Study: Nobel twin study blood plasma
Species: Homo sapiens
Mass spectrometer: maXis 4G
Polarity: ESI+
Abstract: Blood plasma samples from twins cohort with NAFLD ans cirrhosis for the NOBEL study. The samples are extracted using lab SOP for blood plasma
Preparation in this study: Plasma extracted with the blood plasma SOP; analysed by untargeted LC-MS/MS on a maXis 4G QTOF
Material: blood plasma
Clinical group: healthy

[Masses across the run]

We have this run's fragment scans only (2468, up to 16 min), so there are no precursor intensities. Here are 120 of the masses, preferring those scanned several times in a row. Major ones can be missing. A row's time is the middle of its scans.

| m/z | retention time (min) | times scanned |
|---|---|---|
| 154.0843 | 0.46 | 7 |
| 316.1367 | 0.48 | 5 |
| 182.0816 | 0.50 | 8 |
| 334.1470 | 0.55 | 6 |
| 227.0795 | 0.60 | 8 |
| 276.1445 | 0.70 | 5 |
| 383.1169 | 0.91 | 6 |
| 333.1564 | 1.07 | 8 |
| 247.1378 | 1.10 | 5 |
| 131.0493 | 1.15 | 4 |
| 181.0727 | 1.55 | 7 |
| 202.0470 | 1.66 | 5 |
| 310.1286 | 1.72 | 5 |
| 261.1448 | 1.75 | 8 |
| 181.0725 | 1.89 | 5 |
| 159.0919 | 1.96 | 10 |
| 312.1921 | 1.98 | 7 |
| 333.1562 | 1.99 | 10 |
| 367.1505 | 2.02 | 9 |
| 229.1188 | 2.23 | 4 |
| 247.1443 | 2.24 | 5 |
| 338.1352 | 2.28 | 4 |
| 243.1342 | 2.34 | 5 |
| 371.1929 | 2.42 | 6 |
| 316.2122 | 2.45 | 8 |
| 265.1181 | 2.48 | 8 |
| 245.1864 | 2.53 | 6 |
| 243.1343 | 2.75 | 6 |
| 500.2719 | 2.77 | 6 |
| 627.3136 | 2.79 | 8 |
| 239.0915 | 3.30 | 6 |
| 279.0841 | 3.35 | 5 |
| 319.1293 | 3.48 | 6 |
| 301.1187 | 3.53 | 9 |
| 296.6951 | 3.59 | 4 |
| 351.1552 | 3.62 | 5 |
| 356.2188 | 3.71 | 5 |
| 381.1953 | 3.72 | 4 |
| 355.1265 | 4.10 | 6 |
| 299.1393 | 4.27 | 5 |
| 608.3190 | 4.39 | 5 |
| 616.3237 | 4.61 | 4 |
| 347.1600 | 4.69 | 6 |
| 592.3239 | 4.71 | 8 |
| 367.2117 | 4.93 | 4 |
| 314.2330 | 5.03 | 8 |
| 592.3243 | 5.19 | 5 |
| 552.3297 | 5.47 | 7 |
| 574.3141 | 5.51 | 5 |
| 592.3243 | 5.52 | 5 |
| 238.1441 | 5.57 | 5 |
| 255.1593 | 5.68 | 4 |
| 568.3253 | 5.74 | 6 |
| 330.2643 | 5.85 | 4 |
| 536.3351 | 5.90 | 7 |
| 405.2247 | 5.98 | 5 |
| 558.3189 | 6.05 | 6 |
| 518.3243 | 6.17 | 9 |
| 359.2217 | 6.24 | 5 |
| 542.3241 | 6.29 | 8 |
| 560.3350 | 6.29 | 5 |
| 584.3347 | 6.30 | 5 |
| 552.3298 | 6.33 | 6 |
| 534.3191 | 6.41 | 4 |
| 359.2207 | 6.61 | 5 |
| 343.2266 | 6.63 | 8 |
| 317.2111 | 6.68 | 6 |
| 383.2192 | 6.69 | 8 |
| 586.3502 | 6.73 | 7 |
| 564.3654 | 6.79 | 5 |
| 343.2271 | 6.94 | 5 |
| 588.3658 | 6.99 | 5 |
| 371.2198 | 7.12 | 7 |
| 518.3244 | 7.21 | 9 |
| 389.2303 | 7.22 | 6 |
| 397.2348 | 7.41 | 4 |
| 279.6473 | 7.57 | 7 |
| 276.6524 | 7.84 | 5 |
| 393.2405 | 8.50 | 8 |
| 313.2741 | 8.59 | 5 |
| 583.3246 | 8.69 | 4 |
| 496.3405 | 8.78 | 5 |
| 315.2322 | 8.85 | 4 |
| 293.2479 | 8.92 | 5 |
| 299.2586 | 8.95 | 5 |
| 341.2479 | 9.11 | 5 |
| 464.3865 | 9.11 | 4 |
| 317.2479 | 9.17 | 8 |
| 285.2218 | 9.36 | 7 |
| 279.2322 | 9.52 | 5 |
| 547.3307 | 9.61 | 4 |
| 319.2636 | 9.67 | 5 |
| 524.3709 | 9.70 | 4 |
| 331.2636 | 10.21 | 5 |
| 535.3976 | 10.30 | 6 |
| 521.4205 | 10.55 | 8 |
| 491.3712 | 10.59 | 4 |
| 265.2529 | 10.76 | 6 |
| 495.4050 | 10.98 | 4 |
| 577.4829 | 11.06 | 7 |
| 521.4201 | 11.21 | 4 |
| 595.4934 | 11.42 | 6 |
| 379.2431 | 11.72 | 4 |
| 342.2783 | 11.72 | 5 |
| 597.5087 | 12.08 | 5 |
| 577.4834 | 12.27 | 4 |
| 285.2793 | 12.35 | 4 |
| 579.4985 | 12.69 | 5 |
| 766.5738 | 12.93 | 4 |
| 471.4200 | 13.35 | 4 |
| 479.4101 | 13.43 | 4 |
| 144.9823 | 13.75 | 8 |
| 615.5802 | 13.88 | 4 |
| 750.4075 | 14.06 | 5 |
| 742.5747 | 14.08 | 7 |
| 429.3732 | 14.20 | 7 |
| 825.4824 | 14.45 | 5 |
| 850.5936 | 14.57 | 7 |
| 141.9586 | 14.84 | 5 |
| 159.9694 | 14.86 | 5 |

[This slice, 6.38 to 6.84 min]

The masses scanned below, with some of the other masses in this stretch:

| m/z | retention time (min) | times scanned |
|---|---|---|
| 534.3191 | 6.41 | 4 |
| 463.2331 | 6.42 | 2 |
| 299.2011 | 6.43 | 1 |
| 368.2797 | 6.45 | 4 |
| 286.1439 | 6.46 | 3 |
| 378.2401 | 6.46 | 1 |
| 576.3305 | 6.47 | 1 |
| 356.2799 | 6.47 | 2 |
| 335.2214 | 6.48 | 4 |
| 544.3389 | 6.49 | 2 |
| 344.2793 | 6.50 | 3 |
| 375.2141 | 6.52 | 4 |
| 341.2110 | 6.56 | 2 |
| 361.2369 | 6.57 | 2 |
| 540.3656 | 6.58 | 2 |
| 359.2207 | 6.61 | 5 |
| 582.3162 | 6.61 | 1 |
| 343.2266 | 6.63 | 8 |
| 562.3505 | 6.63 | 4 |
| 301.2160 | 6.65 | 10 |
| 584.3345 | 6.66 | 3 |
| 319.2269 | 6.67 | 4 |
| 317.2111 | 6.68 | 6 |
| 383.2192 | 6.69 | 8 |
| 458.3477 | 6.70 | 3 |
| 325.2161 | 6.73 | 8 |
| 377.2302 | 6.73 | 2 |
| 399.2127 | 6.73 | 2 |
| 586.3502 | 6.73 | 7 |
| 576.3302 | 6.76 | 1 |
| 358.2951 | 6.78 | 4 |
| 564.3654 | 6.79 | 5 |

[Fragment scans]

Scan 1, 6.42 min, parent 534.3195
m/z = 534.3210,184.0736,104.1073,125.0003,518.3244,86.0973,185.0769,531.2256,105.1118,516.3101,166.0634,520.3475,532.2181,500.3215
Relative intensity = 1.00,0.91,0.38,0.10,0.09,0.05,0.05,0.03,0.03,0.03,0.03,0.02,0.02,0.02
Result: Composition C26H49NO8P+; not identified further. Class: Glycerophospholipids.
Peak assignments:
534.3210 precursor
184.0736 C5H15NO4P+
125.0003 C2H6O4P+
104.1073 C5H14NO+
86.0973 C5H12N+

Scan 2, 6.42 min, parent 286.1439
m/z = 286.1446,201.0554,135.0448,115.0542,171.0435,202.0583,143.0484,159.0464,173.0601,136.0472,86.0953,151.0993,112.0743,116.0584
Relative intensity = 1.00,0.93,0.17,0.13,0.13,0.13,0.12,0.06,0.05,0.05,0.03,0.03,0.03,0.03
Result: C17H19NO3, seen as [M+H]+. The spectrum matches Piperine, O=C(C=CC=Cc1ccc2c(c1)OCO2)N1CCCCC1 (MSI level 2). No standard was run, so an isomer is possible. Class: Alkaloids and derivatives.
Peak assignments:
286.1446 precursor
201.0554 C12H9O3+ (piece *C(=O)C=CC=Cc1ccc2c(c1)OCO2)
173.0601 C11H9O2+ (piece *C=CC=Cc1ccc2c(c1)OCO2)
171.0435 C11H7O2+
143.0484 C10H7O+
135.0448 C8H7O2+
115.0542 C9H7+

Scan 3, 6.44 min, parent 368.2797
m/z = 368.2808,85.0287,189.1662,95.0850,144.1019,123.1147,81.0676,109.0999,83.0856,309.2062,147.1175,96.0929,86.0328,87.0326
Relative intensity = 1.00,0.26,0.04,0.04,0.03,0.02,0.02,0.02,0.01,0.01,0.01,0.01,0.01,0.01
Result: Lipid: CAR 14:2 (C21H37NO4, [M+H]+).
Peak assignments:
368.2808 precursor
309.2062 C18H29O4+ (C3H9N lost)
147.1175 C11H15+
144.1019 C7H14NO2+
95.0850 C7H11+
85.0287 C4H5O2+
83.0856 C6H11+

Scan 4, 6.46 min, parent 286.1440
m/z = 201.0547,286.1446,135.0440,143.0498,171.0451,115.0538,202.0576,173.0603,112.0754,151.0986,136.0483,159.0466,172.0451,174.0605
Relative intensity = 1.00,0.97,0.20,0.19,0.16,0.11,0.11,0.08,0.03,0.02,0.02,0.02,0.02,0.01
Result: Putatively Piperine (C17H19NO3, [M+H]+): O=C(C=CC=Cc1ccc2c(c1)OCO2)N1CCCCC1. (Alkaloids and derivatives).
Peak assignments:
286.1446 precursor
201.0547 C12H9O3+ (piece *C(=O)C=CC=Cc1ccc2c(c1)OCO2)
173.0603 C11H9O2+ (piece *C=CC=Cc1ccc2c(c1)OCO2)
171.0451 C11H7O2+
143.0498 C10H7O+
135.0440 C8H7O2+
115.0538 C9H7+
112.0754 C6H10NO+ (piece *C(=O)N1CCCCC1)

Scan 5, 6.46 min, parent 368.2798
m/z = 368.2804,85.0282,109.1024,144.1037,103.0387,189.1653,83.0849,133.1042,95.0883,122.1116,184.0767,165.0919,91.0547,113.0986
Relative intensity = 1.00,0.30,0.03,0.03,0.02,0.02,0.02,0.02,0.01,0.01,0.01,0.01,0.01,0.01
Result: Composition C21H38NO4+; not identified further. Class: Fatty Acyls.
Peak assignments:
368.2804 precursor
165.0919 C10H13O2+
103.0387 C4H7O3+
91.0547 C7H7+
85.0282 C4H5O2+
83.0849 C6H11+

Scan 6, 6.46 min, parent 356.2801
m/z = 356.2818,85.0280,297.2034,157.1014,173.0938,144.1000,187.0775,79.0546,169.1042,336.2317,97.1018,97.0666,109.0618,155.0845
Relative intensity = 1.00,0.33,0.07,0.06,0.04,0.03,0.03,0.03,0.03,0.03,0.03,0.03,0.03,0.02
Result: Composition C20H38NO4+; not identified further. Class: Fatty Acyls.
Peak assignments:
356.2818 precursor
157.1014 C12H13+
97.1018 C7H13+
85.0280 C4H5O2+
79.0546 C6H7+

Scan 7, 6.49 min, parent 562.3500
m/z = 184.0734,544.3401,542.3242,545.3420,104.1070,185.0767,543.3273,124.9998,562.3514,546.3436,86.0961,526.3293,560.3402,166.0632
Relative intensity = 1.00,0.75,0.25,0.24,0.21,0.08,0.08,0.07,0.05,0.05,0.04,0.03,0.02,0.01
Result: Probably PC 20:2, C28H52NO8P, as [M+H]+.
Peak assignments:
562.3514 precursor
544.3401 C28H51NO7P+ (H2O lost)
184.0734 C5H15NO4P+
124.9998 C2H6O4P+
104.1070 C5H14NO+

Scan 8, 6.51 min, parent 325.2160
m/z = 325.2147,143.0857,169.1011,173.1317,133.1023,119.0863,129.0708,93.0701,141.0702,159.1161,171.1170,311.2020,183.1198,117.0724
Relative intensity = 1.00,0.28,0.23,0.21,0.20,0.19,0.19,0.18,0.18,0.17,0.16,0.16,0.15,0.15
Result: Composition C22H29O2+; not identified further.
Peak assignments:
325.2147 precursor
173.1317 C13H17+
171.1170 C13H15+
169.1011 C13H13+
159.1161 C12H15+
143.0857 C11H11+
141.0702 C11H9+
129.0708 C10H9+
119.0863 C9H11+
93.0701 C7H9+

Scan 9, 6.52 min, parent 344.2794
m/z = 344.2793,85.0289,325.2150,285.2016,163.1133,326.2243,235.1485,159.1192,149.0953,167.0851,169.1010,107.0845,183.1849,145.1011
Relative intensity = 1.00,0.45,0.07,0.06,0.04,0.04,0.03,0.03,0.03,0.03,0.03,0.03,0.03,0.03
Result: Composition C19H38NO4+; not identified further. Class: Fatty Acyls.
Peak assignments:
344.2793 precursor
169.1010 C13H13+
149.0953 C10H13O+
145.1011 C11H13+
85.0289 C4H5O2+

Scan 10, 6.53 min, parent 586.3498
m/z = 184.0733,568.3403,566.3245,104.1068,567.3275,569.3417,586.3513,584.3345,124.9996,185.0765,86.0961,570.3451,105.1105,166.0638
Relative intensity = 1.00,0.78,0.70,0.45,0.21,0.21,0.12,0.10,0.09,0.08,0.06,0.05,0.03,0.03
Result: Ion C30H53NO8P+, likely [M+H]+ of C30H52NO8P; structure open. Class: Glycerophospholipids.
Peak assignments:
586.3513 precursor
568.3403 C30H51NO7P+ (H2O lost)
184.0733 C5H15NO4P+
124.9996 C2H6O4P+
104.1068 C5H14NO+
86.0961 C5H12N+

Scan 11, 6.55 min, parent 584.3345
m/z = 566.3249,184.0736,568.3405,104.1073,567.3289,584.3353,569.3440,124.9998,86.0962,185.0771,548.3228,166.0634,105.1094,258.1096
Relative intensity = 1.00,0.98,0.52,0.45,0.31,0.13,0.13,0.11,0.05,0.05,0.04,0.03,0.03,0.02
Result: Appears at about the same time as scan 7, and the two masses fit one molecule, C28H52NO8P, as [M+H]+ there and [M+Na]+ here. From this scan alone: Ion C30H51NO8P+, likely [M+H]+ of C30H50NO8P; structure open. Class: Glycerophospholipids.
Peak assignments:
584.3353 precursor
566.3249 C30H49NO7P+ (H2O lost)
184.0736 C5H15NO4P+
124.9998 C2H6O4P+
104.1073 C5H14NO+
86.0962 C5H12N+

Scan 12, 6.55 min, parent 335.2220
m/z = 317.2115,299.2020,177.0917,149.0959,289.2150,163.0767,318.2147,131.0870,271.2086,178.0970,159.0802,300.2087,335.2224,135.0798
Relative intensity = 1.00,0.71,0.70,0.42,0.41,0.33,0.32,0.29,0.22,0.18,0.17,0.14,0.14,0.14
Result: Composition C20H31O4+; not identified further.
Peak assignments:
335.2224 precursor
317.2115 C20H29O3+ (H2O lost)
300.2087 C20H28O2+•
177.0917 C11H13O2+
159.0802 C11H11O+
149.0959 C10H13O+
135.0798 C9H11O+

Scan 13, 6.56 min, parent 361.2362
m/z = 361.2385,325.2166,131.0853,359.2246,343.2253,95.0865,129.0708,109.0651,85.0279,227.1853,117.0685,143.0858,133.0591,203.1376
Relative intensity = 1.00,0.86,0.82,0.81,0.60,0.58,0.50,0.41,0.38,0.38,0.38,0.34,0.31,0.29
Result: Ion formula probably C22H33O4+. This ion alone may not settle the call.

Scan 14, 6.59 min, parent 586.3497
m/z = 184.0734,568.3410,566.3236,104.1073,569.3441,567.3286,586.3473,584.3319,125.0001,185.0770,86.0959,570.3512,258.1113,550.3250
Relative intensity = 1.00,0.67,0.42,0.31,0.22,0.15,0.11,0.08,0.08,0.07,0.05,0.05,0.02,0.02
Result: Ion C30H53NO8P+, likely [M+H]+ of C30H52NO8P; structure open. Class: Glycerophospholipids.
Peak assignments:
586.3473 precursor
568.3410 C30H51NO7P+ (H2O lost)
184.0734 C5H15NO4P+
125.0001 C2H6O4P+
104.1073 C5H14NO+
86.0959 C5H12N+

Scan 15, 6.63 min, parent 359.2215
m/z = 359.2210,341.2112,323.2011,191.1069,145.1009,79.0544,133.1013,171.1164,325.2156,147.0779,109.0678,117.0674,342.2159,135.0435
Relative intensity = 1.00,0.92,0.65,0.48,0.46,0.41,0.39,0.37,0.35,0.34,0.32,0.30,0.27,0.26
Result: Composition C22H31O4+; not identified further.
Peak assignments:
359.2210 precursor
341.2112 C22H29O3+ (H2O lost)
323.2011 C22H27O2+ (2 H2O lost)
191.1069 C12H15O2+
171.1164 C13H15+
145.1009 C11H13+
135.0435 C8H7O2+
133.1013 C10H13+
79.0544 C6H7+

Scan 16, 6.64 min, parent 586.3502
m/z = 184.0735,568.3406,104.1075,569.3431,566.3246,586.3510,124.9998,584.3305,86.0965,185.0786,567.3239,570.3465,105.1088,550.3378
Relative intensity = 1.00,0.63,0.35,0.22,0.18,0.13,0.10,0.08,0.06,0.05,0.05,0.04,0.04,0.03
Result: Ion C30H53NO8P+, likely [M+H]+ of C30H52NO8P; structure open. Class: Glycerophospholipids.
Peak assignments:
586.3510 precursor
568.3406 C30H51NO7P+ (H2O lost)
184.0735 C5H15NO4P+
124.9998 C2H6O4P+
104.1075 C5H14NO+
86.0965 C5H12N+

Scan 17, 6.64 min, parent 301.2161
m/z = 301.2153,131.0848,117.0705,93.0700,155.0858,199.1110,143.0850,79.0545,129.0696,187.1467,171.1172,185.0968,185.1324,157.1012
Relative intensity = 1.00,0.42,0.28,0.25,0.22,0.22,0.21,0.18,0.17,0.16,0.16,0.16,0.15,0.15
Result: Composition C20H29O2+; not identified further.
Peak assignments:
301.2153 precursor
199.1110 C14H15O+
185.1324 C14H17+
185.0968 C13H13O+
171.1172 C13H15+
157.1012 C12H13+
155.0858 C12H11+
143.0850 C11H11+
131.0848 C10H11+
129.0696 C10H9+
117.0705 C9H9+
93.0700 C7H9+
79.0545 C6H7+

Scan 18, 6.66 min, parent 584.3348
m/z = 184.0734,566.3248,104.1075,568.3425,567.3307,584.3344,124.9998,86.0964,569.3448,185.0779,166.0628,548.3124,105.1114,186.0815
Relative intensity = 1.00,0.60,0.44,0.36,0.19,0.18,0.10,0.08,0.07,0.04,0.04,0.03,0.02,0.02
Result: Appears at about the same time as scan 7, and the two masses fit one molecule, C28H52NO8P, as [M+H]+ there and [M+Na]+ here. Without that clue: Ion C30H51NO8P+, likely [M+H]+ of C30H50NO8P; structure open. Class: Glycerophospholipids.
Peak assignments:
566.3248 C30H49NO7P+ (H2O lost)
184.0734 C5H15NO4P+
124.9998 C2H6O4P+
104.1075 C5H14NO+
86.0964 C5H12N+

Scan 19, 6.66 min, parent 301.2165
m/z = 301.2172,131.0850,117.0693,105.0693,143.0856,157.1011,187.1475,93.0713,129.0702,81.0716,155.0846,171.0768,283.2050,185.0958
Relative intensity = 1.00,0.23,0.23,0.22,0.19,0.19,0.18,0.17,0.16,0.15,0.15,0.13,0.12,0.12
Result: Composition C20H29O2+; not identified further.
Peak assignments:
301.2172 precursor
283.2050 C20H27O+ (H2O lost)
187.1475 C14H19+
185.0958 C13H13O+
157.1011 C12H13+
143.0856 C11H11+
131.0850 C10H11+
129.0702 C10H9+
117.0693 C9H9+
105.0693 C8H9+

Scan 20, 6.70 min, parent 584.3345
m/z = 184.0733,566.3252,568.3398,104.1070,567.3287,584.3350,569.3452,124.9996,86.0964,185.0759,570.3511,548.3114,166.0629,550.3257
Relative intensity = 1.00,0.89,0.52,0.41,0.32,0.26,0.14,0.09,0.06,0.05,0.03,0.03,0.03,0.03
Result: This mass peaks at the same time as that of scan 7, and the two masses fit one molecule, C28H52NO8P, as [M+H]+ there and [M+Na]+ here. Going by this scan only: Ion C30H51NO8P+, likely [M+H]+ of C30H50NO8P; structure open. Class: Glycerophospholipids.
Peak assignments:
584.3350 precursor
566.3252 C30H49NO7P+ (H2O lost)
184.0733 C5H15NO4P+
124.9996 C2H6O4P+
104.1070 C5H14NO+
86.0964 C5H12N+

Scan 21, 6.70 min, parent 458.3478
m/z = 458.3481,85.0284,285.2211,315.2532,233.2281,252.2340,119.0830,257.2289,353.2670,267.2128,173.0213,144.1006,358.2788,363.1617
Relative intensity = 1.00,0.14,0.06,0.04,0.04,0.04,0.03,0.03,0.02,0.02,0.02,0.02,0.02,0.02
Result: acylcarnitine; CAR 18:1;O2; C25H47NO6; [M+H]+.
Peak assignments:
458.3481 precursor
315.2532 C18H35O4+
85.0284 C4H5O2+

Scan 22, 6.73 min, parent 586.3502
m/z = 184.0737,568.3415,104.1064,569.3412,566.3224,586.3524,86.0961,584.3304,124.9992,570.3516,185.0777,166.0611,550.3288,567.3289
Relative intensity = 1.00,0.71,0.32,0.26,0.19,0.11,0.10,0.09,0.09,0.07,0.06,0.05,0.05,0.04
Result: Ion C30H53NO8P+, likely [M+H]+ of C30H52NO8P; structure open. Class: Glycerophospholipids.
Peak assignments:
586.3524 precursor
568.3415 C30H51NO7P+ (H2O lost)
550.3288 C30H49NO6P+ (2 H2O lost)
184.0737 C5H15NO4P+
124.9992 C2H6O4P+
104.1064 C5H14NO+
86.0961 C5H12N+

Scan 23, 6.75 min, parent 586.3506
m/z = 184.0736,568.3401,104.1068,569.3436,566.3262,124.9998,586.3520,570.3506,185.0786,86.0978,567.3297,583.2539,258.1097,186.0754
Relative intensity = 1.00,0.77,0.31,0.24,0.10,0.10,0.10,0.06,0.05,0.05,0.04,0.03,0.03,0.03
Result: Composition C28H54NNaO8P+; not identified further. Class: Glycerophospholipids. This ion alone may not settle the call.
Peak assignments:
104.1068 C5H14NO+

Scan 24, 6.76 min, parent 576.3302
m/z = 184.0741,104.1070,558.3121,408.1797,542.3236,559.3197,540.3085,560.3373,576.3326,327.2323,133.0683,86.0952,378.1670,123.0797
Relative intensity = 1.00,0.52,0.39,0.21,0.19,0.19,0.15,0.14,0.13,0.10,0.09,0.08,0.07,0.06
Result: Ion C28H51NO9P+, likely [M+H]+ of C28H50NO9P; structure open.
Peak assignments:
576.3326 precursor
540.3085 C28H47NO7P+ (2 H2O lost)
408.1797 C17H31NO8P+
378.1670 C16H29NO7P+
184.0741 C5H15NO4P+
123.0797 C8H11O+
104.1070 C5H14NO+

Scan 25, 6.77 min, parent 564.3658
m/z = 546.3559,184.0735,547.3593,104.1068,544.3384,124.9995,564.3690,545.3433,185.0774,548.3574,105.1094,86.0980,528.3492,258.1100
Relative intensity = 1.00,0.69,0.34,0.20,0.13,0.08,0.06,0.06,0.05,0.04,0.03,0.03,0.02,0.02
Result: Lipid PC 20:1 (C28H54NO8P, [M+H]+); chains and positions are not fixed.
Peak assignments:
564.3690 precursor
546.3559 C28H53NO7P+ (H2O lost)
184.0735 C5H15NO4P+
124.9995 C2H6O4P+
104.1068 C5H14NO+

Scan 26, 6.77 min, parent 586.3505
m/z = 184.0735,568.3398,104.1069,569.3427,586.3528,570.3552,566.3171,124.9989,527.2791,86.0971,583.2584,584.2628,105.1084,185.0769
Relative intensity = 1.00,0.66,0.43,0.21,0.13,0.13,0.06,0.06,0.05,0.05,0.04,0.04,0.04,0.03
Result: Composition C28H54NNaO8P+; not identified further. Class: Glycerophospholipids. This ion alone may not settle the call.
Peak assignments:
586.3528 precursor
104.1069 C5H14NO+
86.0971 C5H12N+

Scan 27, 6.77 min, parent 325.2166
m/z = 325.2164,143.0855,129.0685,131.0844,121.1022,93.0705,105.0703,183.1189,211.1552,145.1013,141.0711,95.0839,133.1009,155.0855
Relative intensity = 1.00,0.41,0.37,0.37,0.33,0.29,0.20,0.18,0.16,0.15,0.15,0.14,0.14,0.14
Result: Composition C22H29O2+; not identified further.
Peak assignments:
325.2164 precursor
155.0855 C12H11+
145.1013 C11H13+
143.0855 C11H11+
133.1009 C10H13+
121.1022 C9H13+
105.0703 C8H9+
93.0705 C7H9+

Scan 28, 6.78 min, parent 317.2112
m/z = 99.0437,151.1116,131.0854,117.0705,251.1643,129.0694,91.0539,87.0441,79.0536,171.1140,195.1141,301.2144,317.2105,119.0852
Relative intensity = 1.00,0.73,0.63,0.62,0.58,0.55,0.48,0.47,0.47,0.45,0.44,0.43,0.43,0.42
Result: Composition C20H29O3+; not identified further.
Peak assignments:
317.2105 precursor
251.1643 C15H23O3+ (C5H6 lost)
151.1116 C10H15O+
131.0854 C10H11+
129.0694 C10H9+
119.0852 C9H11+
117.0705 C9H9+
99.0437 C5H7O2+
91.0539 C7H7+
87.0441 C4H7O2+
79.0536 C6H7+

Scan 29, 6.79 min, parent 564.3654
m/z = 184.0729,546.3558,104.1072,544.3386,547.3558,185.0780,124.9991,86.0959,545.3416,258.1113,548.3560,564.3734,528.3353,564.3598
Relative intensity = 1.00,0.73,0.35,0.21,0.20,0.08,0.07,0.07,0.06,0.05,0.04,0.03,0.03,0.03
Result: Lipid PC 20:1 (C28H54NO8P, [M+H]+); chains and positions are not fixed.
Peak assignments:
564.3598 precursor
546.3558 C28H53NO7P+ (H2O lost)
184.0729 C5H15NO4P+
124.9991 C2H6O4P+
104.1072 C5H14NO+
86.0959 C5H12N+

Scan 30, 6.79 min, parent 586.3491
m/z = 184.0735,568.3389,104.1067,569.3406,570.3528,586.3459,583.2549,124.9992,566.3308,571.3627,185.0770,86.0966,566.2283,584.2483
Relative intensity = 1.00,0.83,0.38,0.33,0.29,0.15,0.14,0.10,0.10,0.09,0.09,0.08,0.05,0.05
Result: Composition C28H54NNaO8P+; not identified further. Class: Glycerophospholipids. This ion alone may not settle the call.
Peak assignments:
586.3459 precursor
568.3389 C28H52NNaO7P+ (H2O lost)
104.1067 C5H14NO+
86.0966 C5H12N+

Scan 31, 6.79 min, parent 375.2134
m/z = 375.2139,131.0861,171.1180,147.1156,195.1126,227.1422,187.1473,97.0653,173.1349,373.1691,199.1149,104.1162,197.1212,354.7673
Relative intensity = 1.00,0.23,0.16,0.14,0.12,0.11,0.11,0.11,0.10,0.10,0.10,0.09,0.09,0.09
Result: Ion formula probably C20H32NaO5+. This scan alone may not settle the call.

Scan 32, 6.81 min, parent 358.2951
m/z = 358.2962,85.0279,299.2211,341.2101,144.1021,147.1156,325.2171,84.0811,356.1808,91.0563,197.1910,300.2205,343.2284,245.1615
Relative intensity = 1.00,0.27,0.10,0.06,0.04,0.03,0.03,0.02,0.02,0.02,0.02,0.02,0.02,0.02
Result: Level 3: CAR 13:0 | C20H39NO4 | [M+H]+.
Peak assignments:
358.2962 precursor
299.2211 C17H31O4+ (C3H9N lost)
197.1910 C13H25O+
144.1021 C7H14NO2+
85.0279 C4H5O2+
84.0811 C5H10N+

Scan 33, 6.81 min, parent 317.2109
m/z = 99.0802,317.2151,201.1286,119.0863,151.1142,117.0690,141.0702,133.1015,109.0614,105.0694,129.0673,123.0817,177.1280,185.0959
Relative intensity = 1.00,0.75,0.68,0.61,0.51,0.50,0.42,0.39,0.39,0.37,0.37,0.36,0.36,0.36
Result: By mass alone: 141.0702 C11H9+, 133.1015 C10H13+, 99.0802 C6H11O+.

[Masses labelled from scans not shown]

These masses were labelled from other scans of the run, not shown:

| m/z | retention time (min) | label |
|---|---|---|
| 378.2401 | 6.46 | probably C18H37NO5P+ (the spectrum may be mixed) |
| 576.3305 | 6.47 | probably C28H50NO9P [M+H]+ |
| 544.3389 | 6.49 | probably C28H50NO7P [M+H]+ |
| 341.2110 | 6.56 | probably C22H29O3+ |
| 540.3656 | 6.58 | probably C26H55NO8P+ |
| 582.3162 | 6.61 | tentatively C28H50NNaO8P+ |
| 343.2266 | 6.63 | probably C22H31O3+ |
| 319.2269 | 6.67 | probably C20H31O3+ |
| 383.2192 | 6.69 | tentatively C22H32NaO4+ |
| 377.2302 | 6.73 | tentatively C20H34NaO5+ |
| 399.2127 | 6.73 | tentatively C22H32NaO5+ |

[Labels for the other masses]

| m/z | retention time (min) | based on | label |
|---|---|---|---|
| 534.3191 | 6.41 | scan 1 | C26H49NO8P+ |
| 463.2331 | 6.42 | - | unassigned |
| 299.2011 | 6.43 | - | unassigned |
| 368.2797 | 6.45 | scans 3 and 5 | CAR 14:2, C21H37NO4 [M+H]+ |
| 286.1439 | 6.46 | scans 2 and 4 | putatively Piperine, C17H19NO3 [M+H]+ |
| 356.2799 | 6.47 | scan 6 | C20H38NO4+ |
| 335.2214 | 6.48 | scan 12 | C20H31O4+ |
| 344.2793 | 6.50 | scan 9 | C19H38NO4+ |
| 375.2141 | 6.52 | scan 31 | tentatively C20H32NaO5+ |
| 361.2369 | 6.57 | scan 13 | tentatively C22H33O4+ |
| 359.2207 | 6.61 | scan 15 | C22H31O4+ |
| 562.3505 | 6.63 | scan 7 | likely PC 20:2, C28H52NO8P [M+H]+ |
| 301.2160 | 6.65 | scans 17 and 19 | C20H29O2+ |
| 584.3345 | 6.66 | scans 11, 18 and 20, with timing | probably C30H50NO8P [M+H]+, though it may just be [M+Na]+ of the molecule that gives 562.3505 (likely PC 20:2) |
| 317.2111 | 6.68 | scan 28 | C20H29O3+ |
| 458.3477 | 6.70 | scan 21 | CAR 18:1;O2, C25H47NO6 [M+H]+ |
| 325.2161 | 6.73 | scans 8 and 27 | C22H29O2+ |
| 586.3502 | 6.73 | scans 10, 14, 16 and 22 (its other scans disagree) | probably C30H52NO8P [M+H]+ |
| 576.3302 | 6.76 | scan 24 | probably C28H50NO9P [M+H]+ |
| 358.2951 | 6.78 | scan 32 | CAR 13:0, C20H39NO4 [M+H]+ |
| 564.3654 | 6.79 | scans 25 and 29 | PC 20:1, C28H54NO8P [M+H]+ |